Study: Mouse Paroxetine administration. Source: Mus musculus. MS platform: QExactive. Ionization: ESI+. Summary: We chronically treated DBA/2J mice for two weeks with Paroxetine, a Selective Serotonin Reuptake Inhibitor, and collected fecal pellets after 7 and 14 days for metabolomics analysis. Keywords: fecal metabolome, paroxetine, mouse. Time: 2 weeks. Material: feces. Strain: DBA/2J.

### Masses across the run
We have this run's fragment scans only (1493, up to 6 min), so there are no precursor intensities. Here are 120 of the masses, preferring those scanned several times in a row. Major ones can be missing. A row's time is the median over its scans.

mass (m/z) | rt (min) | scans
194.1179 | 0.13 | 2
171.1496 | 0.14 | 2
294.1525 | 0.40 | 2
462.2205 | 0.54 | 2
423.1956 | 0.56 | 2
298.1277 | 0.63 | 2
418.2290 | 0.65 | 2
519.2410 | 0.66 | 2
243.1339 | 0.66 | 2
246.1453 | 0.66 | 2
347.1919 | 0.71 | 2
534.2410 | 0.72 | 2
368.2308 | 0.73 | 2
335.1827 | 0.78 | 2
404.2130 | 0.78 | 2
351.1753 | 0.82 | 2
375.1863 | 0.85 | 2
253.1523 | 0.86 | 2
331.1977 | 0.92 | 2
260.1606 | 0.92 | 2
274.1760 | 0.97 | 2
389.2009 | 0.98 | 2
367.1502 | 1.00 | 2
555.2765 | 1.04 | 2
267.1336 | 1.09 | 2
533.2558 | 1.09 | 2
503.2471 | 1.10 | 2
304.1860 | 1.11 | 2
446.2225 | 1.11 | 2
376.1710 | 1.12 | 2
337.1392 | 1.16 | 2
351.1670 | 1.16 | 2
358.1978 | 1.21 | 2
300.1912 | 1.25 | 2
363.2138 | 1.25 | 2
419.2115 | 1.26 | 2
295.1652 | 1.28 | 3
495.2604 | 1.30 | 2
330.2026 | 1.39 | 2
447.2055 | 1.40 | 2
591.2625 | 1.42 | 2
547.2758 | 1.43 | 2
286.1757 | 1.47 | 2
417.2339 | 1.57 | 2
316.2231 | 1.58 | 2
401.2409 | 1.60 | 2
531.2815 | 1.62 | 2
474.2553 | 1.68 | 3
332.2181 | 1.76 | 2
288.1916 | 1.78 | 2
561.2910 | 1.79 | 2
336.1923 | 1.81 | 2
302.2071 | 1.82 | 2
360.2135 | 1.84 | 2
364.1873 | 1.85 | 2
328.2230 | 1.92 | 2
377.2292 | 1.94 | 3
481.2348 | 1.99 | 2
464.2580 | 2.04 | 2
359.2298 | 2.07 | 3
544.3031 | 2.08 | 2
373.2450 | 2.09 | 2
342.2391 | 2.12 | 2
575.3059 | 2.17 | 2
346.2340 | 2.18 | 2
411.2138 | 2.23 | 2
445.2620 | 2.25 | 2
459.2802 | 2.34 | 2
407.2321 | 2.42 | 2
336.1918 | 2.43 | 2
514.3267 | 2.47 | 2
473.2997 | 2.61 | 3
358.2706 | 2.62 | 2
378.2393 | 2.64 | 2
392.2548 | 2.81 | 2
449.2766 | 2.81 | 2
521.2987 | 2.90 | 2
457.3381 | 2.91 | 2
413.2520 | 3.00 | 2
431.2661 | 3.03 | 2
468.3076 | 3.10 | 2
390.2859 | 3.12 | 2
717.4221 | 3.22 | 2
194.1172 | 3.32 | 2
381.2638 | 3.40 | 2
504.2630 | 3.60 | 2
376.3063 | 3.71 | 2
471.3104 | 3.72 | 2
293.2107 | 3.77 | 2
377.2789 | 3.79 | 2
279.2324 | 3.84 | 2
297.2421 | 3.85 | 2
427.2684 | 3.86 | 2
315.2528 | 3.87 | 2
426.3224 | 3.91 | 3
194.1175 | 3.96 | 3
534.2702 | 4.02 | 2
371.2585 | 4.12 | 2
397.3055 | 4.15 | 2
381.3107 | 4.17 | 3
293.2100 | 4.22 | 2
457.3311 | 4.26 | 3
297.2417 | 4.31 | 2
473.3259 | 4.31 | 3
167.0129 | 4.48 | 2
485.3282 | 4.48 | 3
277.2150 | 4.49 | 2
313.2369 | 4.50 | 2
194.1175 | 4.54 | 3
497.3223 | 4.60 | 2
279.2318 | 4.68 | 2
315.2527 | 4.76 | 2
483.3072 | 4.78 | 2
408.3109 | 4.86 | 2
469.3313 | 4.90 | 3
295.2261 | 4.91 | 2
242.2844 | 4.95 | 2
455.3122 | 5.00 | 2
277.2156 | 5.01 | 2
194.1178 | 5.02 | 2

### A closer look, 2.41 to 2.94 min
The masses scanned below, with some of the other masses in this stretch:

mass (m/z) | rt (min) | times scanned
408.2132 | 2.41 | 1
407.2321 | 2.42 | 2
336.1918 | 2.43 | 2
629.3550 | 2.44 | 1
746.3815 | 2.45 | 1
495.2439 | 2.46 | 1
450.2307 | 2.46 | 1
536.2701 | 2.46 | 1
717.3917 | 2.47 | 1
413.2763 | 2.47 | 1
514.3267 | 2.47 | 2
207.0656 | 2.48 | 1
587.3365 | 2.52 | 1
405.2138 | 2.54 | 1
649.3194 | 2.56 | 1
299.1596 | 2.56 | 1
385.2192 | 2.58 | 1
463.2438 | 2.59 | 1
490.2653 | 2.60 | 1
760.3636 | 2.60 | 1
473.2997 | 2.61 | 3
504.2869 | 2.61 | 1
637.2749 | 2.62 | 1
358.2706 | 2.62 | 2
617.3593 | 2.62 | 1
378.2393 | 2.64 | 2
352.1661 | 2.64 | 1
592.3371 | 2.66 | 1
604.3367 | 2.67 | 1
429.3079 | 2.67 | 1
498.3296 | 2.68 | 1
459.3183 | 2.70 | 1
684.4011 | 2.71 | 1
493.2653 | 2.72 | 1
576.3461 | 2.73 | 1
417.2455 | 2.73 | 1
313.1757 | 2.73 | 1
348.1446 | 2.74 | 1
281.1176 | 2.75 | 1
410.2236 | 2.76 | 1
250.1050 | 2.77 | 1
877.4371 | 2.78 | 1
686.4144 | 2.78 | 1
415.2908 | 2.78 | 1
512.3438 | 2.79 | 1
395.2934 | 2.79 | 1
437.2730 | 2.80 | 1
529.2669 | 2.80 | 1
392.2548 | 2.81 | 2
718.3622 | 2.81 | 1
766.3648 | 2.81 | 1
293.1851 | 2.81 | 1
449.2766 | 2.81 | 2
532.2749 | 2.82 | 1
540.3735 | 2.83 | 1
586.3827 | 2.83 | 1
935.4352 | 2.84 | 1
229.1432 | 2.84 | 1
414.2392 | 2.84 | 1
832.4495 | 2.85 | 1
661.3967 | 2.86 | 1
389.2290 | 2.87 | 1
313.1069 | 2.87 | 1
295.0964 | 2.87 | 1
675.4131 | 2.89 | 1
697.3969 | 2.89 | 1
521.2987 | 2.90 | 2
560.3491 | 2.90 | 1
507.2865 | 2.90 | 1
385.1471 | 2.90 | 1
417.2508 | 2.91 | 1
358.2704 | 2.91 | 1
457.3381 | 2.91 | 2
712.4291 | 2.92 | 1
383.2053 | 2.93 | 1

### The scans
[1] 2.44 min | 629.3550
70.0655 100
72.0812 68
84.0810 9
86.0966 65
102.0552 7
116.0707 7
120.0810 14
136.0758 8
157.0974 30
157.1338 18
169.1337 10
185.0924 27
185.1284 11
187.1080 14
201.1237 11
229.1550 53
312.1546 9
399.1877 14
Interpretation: By mass alone: 116.0707 C5H10NO2+, 102.0552 C4H8NO2+, 86.0966 C5H12N+, 84.0810 C5H10N+, 72.0812 C4H10N+, 70.0655 C4H8N+. Commonly read as 86.0966 (leucine or isoleucine immonium), 70.0655 (proline immonium), though other structures fit. Formula: undetermined. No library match.

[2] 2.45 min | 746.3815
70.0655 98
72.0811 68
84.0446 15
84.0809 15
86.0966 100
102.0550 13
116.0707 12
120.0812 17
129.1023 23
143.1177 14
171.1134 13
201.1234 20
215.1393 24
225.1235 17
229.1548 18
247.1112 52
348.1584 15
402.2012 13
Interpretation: By mass alone: 116.0707 C5H10NO2+, 102.0550 C4H8NO2+, 86.0966 C5H12N+, 84.0809 C5H10N+, 84.0446 C4H6NO+, 72.0811 C4H10N+, 70.0655 C4H8N+. Commonly read as 86.0966 (leucine or isoleucine immonium), 84.0809 (lysine or pipecolate immonium), 84.0446 (glutamate or glutamine fragment), though other structures fit. Formula: undetermined. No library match.

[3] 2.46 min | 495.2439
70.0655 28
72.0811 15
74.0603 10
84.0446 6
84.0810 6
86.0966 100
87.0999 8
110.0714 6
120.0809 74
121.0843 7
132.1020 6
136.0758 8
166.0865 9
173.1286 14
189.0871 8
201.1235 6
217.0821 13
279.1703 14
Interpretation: Best ion formula, uncertain: C23H35N4O8+. Estimated probability 0.56.
Annotated peaks:
m/z 70.0655 C4H8N+
m/z 72.0811 C4H10N+
m/z 74.0603 C3H8NO+
m/z 84.0446 C4H6NO+
m/z 84.0810 C5H10N+
m/z 86.0966 C5H12N+
m/z 110.0714 C5H8N3+
m/z 132.1020 C6H14NO2+
m/z 136.0758 C8H10NO+
m/z 166.0865 C9H12NO2+
m/z 173.1286 C8H17N2O2+
m/z 189.0871 C7H13N2O4+
m/z 201.1235 C9H17N2O3+
m/z 217.0821 C8H13N2O5+
m/z 279.1703 C15H23N2O3+

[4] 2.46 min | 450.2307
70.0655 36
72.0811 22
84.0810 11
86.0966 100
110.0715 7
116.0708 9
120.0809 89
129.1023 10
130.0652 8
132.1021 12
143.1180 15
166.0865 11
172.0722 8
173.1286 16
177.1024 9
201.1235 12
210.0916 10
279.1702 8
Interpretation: By mass alone: 130.0652 C9H8N+, 116.0708 C5H10NO2+, 86.0966 C5H12N+, 84.0810 C5H10N+, 72.0811 C4H10N+, 70.0655 C4H8N+. Commonly read as 86.0966 (leucine or isoleucine immonium), 70.0655 (proline immonium), though other structures fit. Formula: undetermined. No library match.

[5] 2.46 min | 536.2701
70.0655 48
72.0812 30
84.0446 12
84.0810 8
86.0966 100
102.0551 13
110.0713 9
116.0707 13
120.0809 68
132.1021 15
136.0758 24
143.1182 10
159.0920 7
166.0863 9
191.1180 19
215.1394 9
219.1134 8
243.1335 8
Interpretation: Ion C25H38N5O8+, likely [M+H]+ of C25H37N5O8; structure open. Estimated probability 0.88.
Ranked candidates for C25H37N5O8 [M+H]+:
CC(C)CC(NC(=O)C(N)CCC(=O)O)C(=O)NC(CCC(N)=O)C(=O)NC(Cc1ccccc1)C(=O)O (in silico), p=0.15
something else, p=0.85
Annotated peaks:
m/z 70.0655 C4H8N+
m/z 72.0812 C4H10N+
m/z 84.0446 C4H6NO+
m/z 84.0810 C5H10N+
m/z 86.0966 C5H12N+
m/z 102.0551 C4H8NO2+
m/z 110.0713 C5H8N3+
m/z 116.0707 C5H10NO2+
m/z 132.1021 C6H14NO2+
m/z 136.0758 C8H10NO+
m/z 143.1182 C7H15N2O+
m/z 159.0920 C10H11N2+
m/z 166.0863 C9H12NO2+
m/z 191.1180 C11H15N2O+
m/z 215.1394 C10H19N2O3+
m/z 219.1134 C12H15N2O2+
m/z 243.1335 C11H19N2O4+

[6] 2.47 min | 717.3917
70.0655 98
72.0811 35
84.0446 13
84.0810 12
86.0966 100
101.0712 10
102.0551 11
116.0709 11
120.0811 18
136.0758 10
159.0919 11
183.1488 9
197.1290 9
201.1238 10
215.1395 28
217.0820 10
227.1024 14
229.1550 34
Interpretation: By mass alone: 159.0919 C10H11N2+, 116.0709 C5H10NO2+, 102.0551 C4H8NO2+, 101.0712 C4H9N2O+, 86.0966 C5H12N+, 84.0810 C5H10N+, 84.0446 C4H6NO+, 72.0811 C4H10N+, 70.0655 C4H8N+. Commonly read as 86.0966 (leucine or isoleucine immonium), 70.0655 (proline immonium), though other structures fit. Formula: undetermined. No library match.

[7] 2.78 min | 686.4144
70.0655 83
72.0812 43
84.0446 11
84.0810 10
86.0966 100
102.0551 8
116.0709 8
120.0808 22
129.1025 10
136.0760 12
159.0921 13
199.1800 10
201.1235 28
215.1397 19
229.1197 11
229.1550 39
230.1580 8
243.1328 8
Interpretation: By mass alone: 159.0921 C10H11N2+, 136.0760 C8H10NO+, 116.0709 C5H10NO2+, 102.0551 C4H8NO2+, 86.0966 C5H12N+, 84.0810 C5H10N+, 84.0446 C4H6NO+, 72.0812 C4H10N+, 70.0655 C4H8N+. Commonly read as 86.0966 (leucine or isoleucine immonium), 70.0655 (proline immonium), though other structures fit. Formula: undetermined. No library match.

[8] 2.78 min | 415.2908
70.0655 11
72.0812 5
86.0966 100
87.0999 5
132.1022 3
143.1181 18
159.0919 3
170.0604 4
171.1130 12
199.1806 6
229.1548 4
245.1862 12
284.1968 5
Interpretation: Tentatively CC(C)CC(NC(=O)C(CC(C)C)NC(=O)C(NC(=O)C(C)N)C(C)C)C(=O)O or a related isomer (C20H38N4O5, [M+H]+). Estimated probability 0.51. Class: Polypeptides.
Annotated peaks:
m/z 70.0655 C4H8N+
m/z 72.0812 C4H10N+
m/z 86.0966 C5H12N+
m/z 143.1181 C7H15N2O+
m/z 171.1130 C8H15N2O2+
m/z 199.1806 C11H23N2O+
m/z 229.1548 C11H21N2O3+
m/z 245.1862 C12H25N2O3+
m/z 284.1968 C14H26N3O3+

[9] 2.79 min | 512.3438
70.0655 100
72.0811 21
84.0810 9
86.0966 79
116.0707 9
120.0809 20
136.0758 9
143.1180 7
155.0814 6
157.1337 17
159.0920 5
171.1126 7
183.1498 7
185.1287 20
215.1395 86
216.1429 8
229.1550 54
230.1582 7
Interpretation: Best ion formula, uncertain: C25H46N5O6+. Estimated probability 0.59.
Annotated peaks:
m/z 70.0655 C4H8N+
m/z 72.0811 C4H10N+
m/z 84.0810 C5H10N+
m/z 86.0966 C5H12N+
m/z 116.0707 C5H10NO2+
m/z 136.0758 C8H10NO+
m/z 143.1180 C7H15N2O+
m/z 155.0814 C7H11N2O2+
m/z 157.1337 C8H17N2O+
m/z 159.0920 C10H11N2+
m/z 171.1126 C8H15N2O2+
m/z 183.1498 C10H19N2O+
m/z 185.1287 C9H17N2O2+
m/z 215.1395 C10H19N2O3+
m/z 229.1550 C11H21N2O3+

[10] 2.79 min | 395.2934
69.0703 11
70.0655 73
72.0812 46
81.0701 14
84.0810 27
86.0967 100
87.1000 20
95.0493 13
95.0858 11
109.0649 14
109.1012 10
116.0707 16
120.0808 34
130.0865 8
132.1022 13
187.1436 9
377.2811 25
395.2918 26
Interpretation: Ion C22H39N2O4+, likely [M+H]+ of C22H38N2O4; structure open. Estimated probability 0.73.
Annotated peaks:
m/z 69.0703 C5H9+
m/z 70.0655 C4H8N+
m/z 72.0812 C4H10N+
m/z 81.0701 C6H9+
m/z 84.0810 C5H10N+
m/z 86.0967 C5H12N+
m/z 95.0493 C6H7O+
m/z 95.0858 C7H11+
m/z 109.0649 C7H9O+
m/z 109.1012 C8H13+
m/z 116.0707 C5H10NO2+
m/z 130.0865 C6H12NO2+
m/z 132.1022 C6H14NO2+
m/z 187.1436 C9H19N2O2+
m/z 377.2811 C22H37N2O3+ loss of H2O
m/z 395.2918 C22H39N2O4+ (precursor)

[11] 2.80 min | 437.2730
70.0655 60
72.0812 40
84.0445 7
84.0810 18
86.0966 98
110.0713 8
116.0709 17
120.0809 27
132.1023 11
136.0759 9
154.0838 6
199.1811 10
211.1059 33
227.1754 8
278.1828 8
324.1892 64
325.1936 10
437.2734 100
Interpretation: Elutes with scan 8, and the two masses fit one molecule, C20H38N4O5, as [M+H]+ there and [M+Na]+ here. That would make the ion C20H38N4NaO5+.
Annotated peaks:
m/z 70.0655 C4H8N+
m/z 72.0812 C4H10N+
m/z 84.0445 C4H6NO+
m/z 84.0810 C5H10N+
m/z 86.0966 C5H12N+
m/z 110.0713 C5H8N3+
m/z 116.0709 C5H10NO2+
m/z 132.1023 C6H14NO2+
m/z 136.0759 C8H10NO+
m/z 154.0838 C6H13NNaO2+
m/z 199.1811 C11H23N2O+
m/z 211.1059 C8H16N2NaO3+
m/z 227.1754 C12H23N2O2+
m/z 278.1828 C13H25N3NaO2+
m/z 324.1892 C14H27N3NaO4+
m/z 437.2734 C20H38N4NaO5+ (precursor)

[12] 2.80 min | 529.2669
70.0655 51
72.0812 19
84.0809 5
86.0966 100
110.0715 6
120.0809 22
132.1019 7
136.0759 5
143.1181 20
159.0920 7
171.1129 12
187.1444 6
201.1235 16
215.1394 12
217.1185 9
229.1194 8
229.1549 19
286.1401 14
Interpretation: By mass alone: 159.0920 C10H11N2+, 86.0966 C5H12N+, 72.0812 C4H10N+, 70.0655 C4H8N+. Commonly read as 86.0966 (leucine or isoleucine immonium), 70.0655 (proline immonium), though other structures fit. Formula: undetermined. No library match.

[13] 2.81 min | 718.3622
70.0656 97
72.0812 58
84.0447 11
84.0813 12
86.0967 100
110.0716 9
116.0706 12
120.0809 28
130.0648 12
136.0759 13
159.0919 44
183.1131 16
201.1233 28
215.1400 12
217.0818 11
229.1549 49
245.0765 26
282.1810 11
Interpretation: By mass alone: 159.0919 C10H11N2+, 130.0648 C9H8N+, 116.0706 C5H10NO2+, 86.0967 C5H12N+, 84.0813 C5H10N+, 84.0447 C4H6NO+, 72.0812 C4H10N+, 70.0656 C4H8N+. Commonly read as 159.0919 (tryptophan immonium), 86.0967 (leucine or isoleucine immonium), 70.0656 (proline immonium), though other structures fit. Formula: undetermined. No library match.

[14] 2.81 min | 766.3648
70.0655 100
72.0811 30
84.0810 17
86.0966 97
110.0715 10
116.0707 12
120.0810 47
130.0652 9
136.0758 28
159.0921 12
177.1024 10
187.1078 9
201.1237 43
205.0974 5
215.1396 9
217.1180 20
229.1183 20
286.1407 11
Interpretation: By mass alone: 159.0921 C10H11N2+, 130.0652 C9H8N+, 116.0707 C5H10NO2+, 86.0966 C5H12N+, 84.0810 C5H10N+, 72.0811 C4H10N+, 70.0655 C4H8N+. Commonly read as 86.0966 (leucine or isoleucine immonium), 84.0810 (lysine or pipecolate immonium), 70.0655 (proline immonium), though other structures fit. Formula: undetermined. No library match.

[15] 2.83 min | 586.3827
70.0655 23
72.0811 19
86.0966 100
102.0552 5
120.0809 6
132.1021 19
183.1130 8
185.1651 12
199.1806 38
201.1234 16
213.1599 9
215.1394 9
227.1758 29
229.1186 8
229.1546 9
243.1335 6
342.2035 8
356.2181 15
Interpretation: Ion C28H52N5O8+, likely [M+H]+ of C28H51N5O8; structure open. Estimated probability 0.89.
Annotated peaks:
m/z 70.0655 C4H8N+
m/z 72.0811 C4H10N+
m/z 86.0966 C5H12N+
m/z 102.0552 C4H8NO2+
m/z 132.1021 C6H14NO2+
m/z 183.1130 C9H15N2O2+
m/z 185.1651 C10H21N2O+
m/z 199.1806 C11H23N2O+
m/z 201.1234 C9H17N2O3+
m/z 213.1599 C11H21N2O2+
m/z 215.1394 C10H19N2O3+
m/z 227.1758 C12H23N2O2+
m/z 229.1186 C10H17N2O4+
m/z 229.1546 C11H21N2O3+
m/z 243.1335 C11H19N2O4+
m/z 342.2035 C16H28N3O5+
m/z 356.2181 C17H30N3O5+

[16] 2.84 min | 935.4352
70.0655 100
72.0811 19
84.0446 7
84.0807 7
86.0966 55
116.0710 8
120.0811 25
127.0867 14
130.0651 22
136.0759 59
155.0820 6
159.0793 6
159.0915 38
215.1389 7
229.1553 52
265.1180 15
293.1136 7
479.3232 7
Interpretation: By mass alone: 159.0915 C10H11N2+, 130.0651 C9H8N+, 116.0710 C5H10NO2+, 86.0966 C5H12N+, 84.0807 C5H10N+, 84.0446 C4H6NO+, 72.0811 C4H10N+, 70.0655 C4H8N+. Commonly read as 159.0915 (tryptophan immonium), 130.0651 (indole methylene), 86.0966 (leucine or isoleucine immonium), though other structures fit. Formula: undetermined. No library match.

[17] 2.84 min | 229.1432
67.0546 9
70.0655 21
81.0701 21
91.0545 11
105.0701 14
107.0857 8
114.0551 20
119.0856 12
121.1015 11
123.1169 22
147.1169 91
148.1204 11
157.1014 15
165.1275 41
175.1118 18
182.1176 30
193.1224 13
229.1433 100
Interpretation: Mass differences fit 2 H2O to 193.1224, 3 H2O to 175.1118, CH2O2 + H2O to 165.1275. By mass alone: 123.1169 C9H15+, 121.1015 C9H13+, 107.0857 C8H11+, 81.0701 C6H9+, 70.0655 C4H8N+, 67.0546 C5H7+. Commonly read as 70.0655 (proline immonium), though other structures fit. Formula: undetermined. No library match.

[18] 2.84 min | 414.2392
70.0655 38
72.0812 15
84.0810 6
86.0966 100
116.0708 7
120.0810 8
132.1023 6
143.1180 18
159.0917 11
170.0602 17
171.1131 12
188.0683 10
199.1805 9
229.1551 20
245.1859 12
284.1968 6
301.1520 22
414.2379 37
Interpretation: Best ion formula, uncertain: C23H32N3O4+. This ion alone may not settle the call. Estimated probability 0.72.
Annotated peaks:
m/z 70.0655 C4H8N+
m/z 72.0812 C4H10N+
m/z 84.0810 C5H10N+
m/z 86.0966 C5H12N+
m/z 116.0708 C5H10NO2+
m/z 132.1023 C6H14NO2+
m/z 143.1180 C7H15N2O+
m/z 159.0917 C10H11N2+
m/z 170.0602 C11H8NO+
m/z 171.1131 C8H15N2O2+
m/z 199.1805 C11H23N2O+
m/z 229.1551 C11H21N2O3+
m/z 245.1859 C12H25N2O3+
m/z 284.1968 C14H26N3O3+
m/z 414.2379 C23H32N3O4+ (precursor)

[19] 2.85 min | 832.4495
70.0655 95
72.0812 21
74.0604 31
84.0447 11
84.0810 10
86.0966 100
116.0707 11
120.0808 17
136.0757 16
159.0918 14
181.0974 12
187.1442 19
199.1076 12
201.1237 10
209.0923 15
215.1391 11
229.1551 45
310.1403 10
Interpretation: By mass alone: 159.0918 C10H11N2+, 116.0707 C5H10NO2+, 86.0966 C5H12N+, 84.0810 C5H10N+, 84.0447 C4H6NO+, 74.0604 C3H8NO+, 72.0812 C4H10N+, 70.0655 C4H8N+. Commonly read as 86.0966 (leucine or isoleucine immonium), 70.0655 (proline immonium), though other structures fit. Formula: undetermined. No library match.

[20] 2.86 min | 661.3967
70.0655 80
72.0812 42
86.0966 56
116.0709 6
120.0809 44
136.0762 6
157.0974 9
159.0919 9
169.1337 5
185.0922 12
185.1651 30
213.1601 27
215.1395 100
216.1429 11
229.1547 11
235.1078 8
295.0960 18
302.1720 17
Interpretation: By mass alone: 159.0919 C10H11N2+, 136.0762 C8H10NO+, 116.0709 C5H10NO2+, 86.0966 C5H12N+, 72.0812 C4H10N+, 70.0655 C4H8N+. Commonly read as 86.0966 (leucine or isoleucine immonium), 70.0655 (proline immonium), though other structures fit. Formula: undetermined. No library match.

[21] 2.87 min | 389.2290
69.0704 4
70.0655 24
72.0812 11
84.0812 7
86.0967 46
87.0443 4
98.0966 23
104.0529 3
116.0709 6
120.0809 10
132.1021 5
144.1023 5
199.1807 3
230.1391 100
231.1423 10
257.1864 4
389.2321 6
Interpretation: By mass alone: 116.0709 C5H10NO2+, 98.0966 C6H12N+, 86.0967 C5H12N+, 84.0812 C5H10N+, 72.0812 C4H10N+, 70.0655 C4H8N+. Commonly read as 86.0967 (leucine or isoleucine immonium), 70.0655 (proline immonium), though other structures fit. Formula candidates: C18H33N2O7+, score 0.28. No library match.

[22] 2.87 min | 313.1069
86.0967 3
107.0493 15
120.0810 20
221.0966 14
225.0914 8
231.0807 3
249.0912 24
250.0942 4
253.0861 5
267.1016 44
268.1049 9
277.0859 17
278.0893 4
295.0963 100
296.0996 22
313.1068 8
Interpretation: Mass differences fit H2O to 295.0963, 2 H2O to 277.0859, CH2O2 to 267.1016, CH2O2 + H2O to 249.0912. Formula candidates: C10H21N2O7S+, score 0.21. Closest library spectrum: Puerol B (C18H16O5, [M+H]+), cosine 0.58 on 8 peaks; too weak to name it.

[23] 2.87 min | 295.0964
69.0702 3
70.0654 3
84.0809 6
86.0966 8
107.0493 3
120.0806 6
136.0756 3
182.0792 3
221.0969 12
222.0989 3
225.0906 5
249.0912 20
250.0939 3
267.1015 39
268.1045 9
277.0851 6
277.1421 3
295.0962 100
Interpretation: Mass differences fit H2O to 277.0851, CO to 267.1015, CH2O2 to 249.0912, C2H2O3 to 221.0969. By mass alone: 86.0966 C5H12N+, 84.0809 C5H10N+, 70.0654 C4H8N+, 69.0702 C5H9+. Commonly read as 86.0966 (leucine or isoleucine immonium), though other structures fit. Formula candidates: C10H19N2O6S+, score 0.23. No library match.

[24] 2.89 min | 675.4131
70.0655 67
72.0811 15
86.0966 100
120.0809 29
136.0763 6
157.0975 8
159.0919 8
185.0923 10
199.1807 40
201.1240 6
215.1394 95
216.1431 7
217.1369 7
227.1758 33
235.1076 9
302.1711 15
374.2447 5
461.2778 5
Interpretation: By mass alone: 159.0919 C10H11N2+, 157.0975 C7H13N2O2+, 136.0763 C8H10NO+, 86.0966 C5H12N+, 72.0811 C4H10N+, 70.0655 C4H8N+. Commonly read as 86.0966 (leucine or isoleucine immonium), 70.0655 (proline immonium), though other structures fit. Formula: undetermined. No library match.

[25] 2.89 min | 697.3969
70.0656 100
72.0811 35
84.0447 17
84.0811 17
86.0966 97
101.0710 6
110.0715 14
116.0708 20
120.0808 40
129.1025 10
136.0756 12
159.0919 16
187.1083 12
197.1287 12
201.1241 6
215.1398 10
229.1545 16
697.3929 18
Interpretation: By mass alone: 159.0919 C10H11N2+, 116.0708 C5H10NO2+, 101.0710 C4H9N2O+, 86.0966 C5H12N+, 84.0811 C5H10N+, 84.0447 C4H6NO+, 72.0811 C4H10N+, 70.0656 C4H8N+. Commonly read as 159.0919 (tryptophan immonium), 86.0966 (leucine or isoleucine immonium), 84.0811 (lysine or pipecolate immonium), though other structures fit. Formula: undetermined. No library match.

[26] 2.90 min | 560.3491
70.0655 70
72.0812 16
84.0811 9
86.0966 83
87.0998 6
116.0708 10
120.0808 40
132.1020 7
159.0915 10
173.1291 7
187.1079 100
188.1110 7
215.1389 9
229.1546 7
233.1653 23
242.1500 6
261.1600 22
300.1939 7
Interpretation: By mass alone: 159.0915 C10H11N2+, 116.0708 C5H10NO2+, 86.0966 C5H12N+, 84.0811 C5H10N+, 72.0812 C4H10N+, 70.0655 C4H8N+. Commonly read as 86.0966 (leucine or isoleucine immonium), 70.0655 (proline immonium), though other structures fit. Formula candidates: C34H46N3O4+, score 0.10. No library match.

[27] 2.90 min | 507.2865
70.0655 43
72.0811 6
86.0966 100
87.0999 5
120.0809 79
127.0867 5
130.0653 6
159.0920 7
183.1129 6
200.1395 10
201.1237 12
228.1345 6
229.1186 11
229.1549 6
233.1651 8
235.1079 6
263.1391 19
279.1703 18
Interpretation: By mass alone: 159.0920 C10H11N2+, 130.0653 C9H8N+, 86.0966 C5H12N+, 72.0811 C4H10N+, 70.0655 C4H8N+. Commonly read as 86.0966 (leucine or isoleucine immonium), 70.0655 (proline immonium), though other structures fit. Formula: undetermined. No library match.

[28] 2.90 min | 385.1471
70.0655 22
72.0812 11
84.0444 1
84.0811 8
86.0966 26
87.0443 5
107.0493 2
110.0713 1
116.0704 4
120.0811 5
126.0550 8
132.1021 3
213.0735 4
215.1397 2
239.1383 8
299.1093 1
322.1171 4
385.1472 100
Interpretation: By mass alone: 116.0704 C5H10NO2+, 87.0443 C4H7O2+, 86.0966 C5H12N+, 84.0811 C5H10N+, 72.0812 C4H10N+, 70.0655 C4H8N+. Commonly read as 86.0966 (leucine or isoleucine immonium), 84.0811 (lysine or pipecolate immonium), 70.0655 (proline immonium), though other structures fit. Formula: undetermined. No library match.

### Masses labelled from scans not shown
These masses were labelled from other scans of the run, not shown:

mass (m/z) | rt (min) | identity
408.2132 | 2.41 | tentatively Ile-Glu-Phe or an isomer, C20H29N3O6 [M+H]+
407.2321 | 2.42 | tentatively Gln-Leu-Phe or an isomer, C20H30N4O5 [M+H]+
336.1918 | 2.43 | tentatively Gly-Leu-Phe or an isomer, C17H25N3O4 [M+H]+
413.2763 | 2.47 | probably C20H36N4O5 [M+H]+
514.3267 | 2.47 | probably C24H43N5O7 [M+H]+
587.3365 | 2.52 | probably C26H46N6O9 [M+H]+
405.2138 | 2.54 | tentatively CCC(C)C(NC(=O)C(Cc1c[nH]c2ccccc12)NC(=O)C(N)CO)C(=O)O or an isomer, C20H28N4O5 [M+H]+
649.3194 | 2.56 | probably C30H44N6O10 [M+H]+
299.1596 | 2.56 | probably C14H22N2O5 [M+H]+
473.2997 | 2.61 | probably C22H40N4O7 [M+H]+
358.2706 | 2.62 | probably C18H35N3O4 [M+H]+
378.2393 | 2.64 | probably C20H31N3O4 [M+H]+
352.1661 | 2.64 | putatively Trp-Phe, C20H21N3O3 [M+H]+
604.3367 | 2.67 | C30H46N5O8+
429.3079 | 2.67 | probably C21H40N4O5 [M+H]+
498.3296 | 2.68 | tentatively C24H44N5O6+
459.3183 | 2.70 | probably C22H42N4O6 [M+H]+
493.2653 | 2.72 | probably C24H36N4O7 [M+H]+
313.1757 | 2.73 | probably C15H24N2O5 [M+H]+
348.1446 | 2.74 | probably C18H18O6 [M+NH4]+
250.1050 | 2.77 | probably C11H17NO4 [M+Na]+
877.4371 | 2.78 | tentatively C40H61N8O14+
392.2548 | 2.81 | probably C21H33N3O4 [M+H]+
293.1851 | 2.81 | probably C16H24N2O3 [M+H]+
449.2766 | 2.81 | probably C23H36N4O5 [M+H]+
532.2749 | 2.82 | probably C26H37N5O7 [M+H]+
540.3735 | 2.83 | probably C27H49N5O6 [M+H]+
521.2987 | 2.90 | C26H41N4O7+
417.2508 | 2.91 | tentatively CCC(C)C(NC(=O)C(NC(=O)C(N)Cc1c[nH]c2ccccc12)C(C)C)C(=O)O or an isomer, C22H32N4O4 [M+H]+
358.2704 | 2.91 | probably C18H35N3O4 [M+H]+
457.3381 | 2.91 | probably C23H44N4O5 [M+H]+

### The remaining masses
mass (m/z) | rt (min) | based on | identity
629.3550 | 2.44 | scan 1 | unknown
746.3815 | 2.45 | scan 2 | unknown
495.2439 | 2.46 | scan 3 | tentatively C23H35N4O8+
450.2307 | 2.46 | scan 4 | unknown
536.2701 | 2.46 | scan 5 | probably C25H37N5O8 [M+H]+
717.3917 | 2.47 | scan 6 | unknown
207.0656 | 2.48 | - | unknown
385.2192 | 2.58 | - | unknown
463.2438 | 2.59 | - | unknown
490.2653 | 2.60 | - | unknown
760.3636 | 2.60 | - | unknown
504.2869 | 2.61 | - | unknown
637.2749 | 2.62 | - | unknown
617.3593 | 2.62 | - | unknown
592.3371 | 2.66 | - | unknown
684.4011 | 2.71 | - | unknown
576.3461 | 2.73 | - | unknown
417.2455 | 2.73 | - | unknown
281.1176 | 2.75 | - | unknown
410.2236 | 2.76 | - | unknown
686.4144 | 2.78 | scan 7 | unknown
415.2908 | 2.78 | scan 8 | tentatively CC(C)CC(NC(=O)C(CC(C)C)NC(=O)C(NC(=O)C(C)N)C(C)C)C(=O)O or an isomer, C20H38N4O5 [M+H]+
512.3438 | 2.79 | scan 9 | tentatively C25H46N5O6+
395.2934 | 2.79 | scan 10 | probably C22H38N2O4 [M+H]+
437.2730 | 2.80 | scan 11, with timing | probably [M+Na]+ of the molecule that gives 415.2908 (C20H38N4O5)
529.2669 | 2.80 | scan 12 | unknown
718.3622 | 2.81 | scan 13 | unknown
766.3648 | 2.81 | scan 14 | unknown
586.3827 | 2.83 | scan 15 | probably C28H51N5O8 [M+H]+
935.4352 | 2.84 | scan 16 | unknown
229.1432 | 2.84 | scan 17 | unknown
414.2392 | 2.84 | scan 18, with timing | tentatively C23H32N3O4+, though it may just be [M+Na]+ of the molecule that gives 392.2548 (C21H33N3O4)
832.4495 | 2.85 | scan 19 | unknown
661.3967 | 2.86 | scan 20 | unknown
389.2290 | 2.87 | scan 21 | unknown
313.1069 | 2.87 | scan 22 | unknown
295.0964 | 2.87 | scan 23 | unknown
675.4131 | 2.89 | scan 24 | unknown
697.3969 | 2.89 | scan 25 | unknown
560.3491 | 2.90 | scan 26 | unknown
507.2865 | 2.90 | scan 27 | unknown
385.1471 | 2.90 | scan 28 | unknown
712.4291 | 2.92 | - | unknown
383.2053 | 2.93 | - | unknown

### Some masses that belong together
- At 2.78 min, 2 masses probably come from one molecule, tentatively CC(C)CC(NC(=O)C(CC(C)C)NC(=O)C(NC(=O)C(C)N)C(C)C)C(=O)O or an isomer (C20H38N4O5): 415.2908 [M+H]+ and 437.2730 [M+Na]+.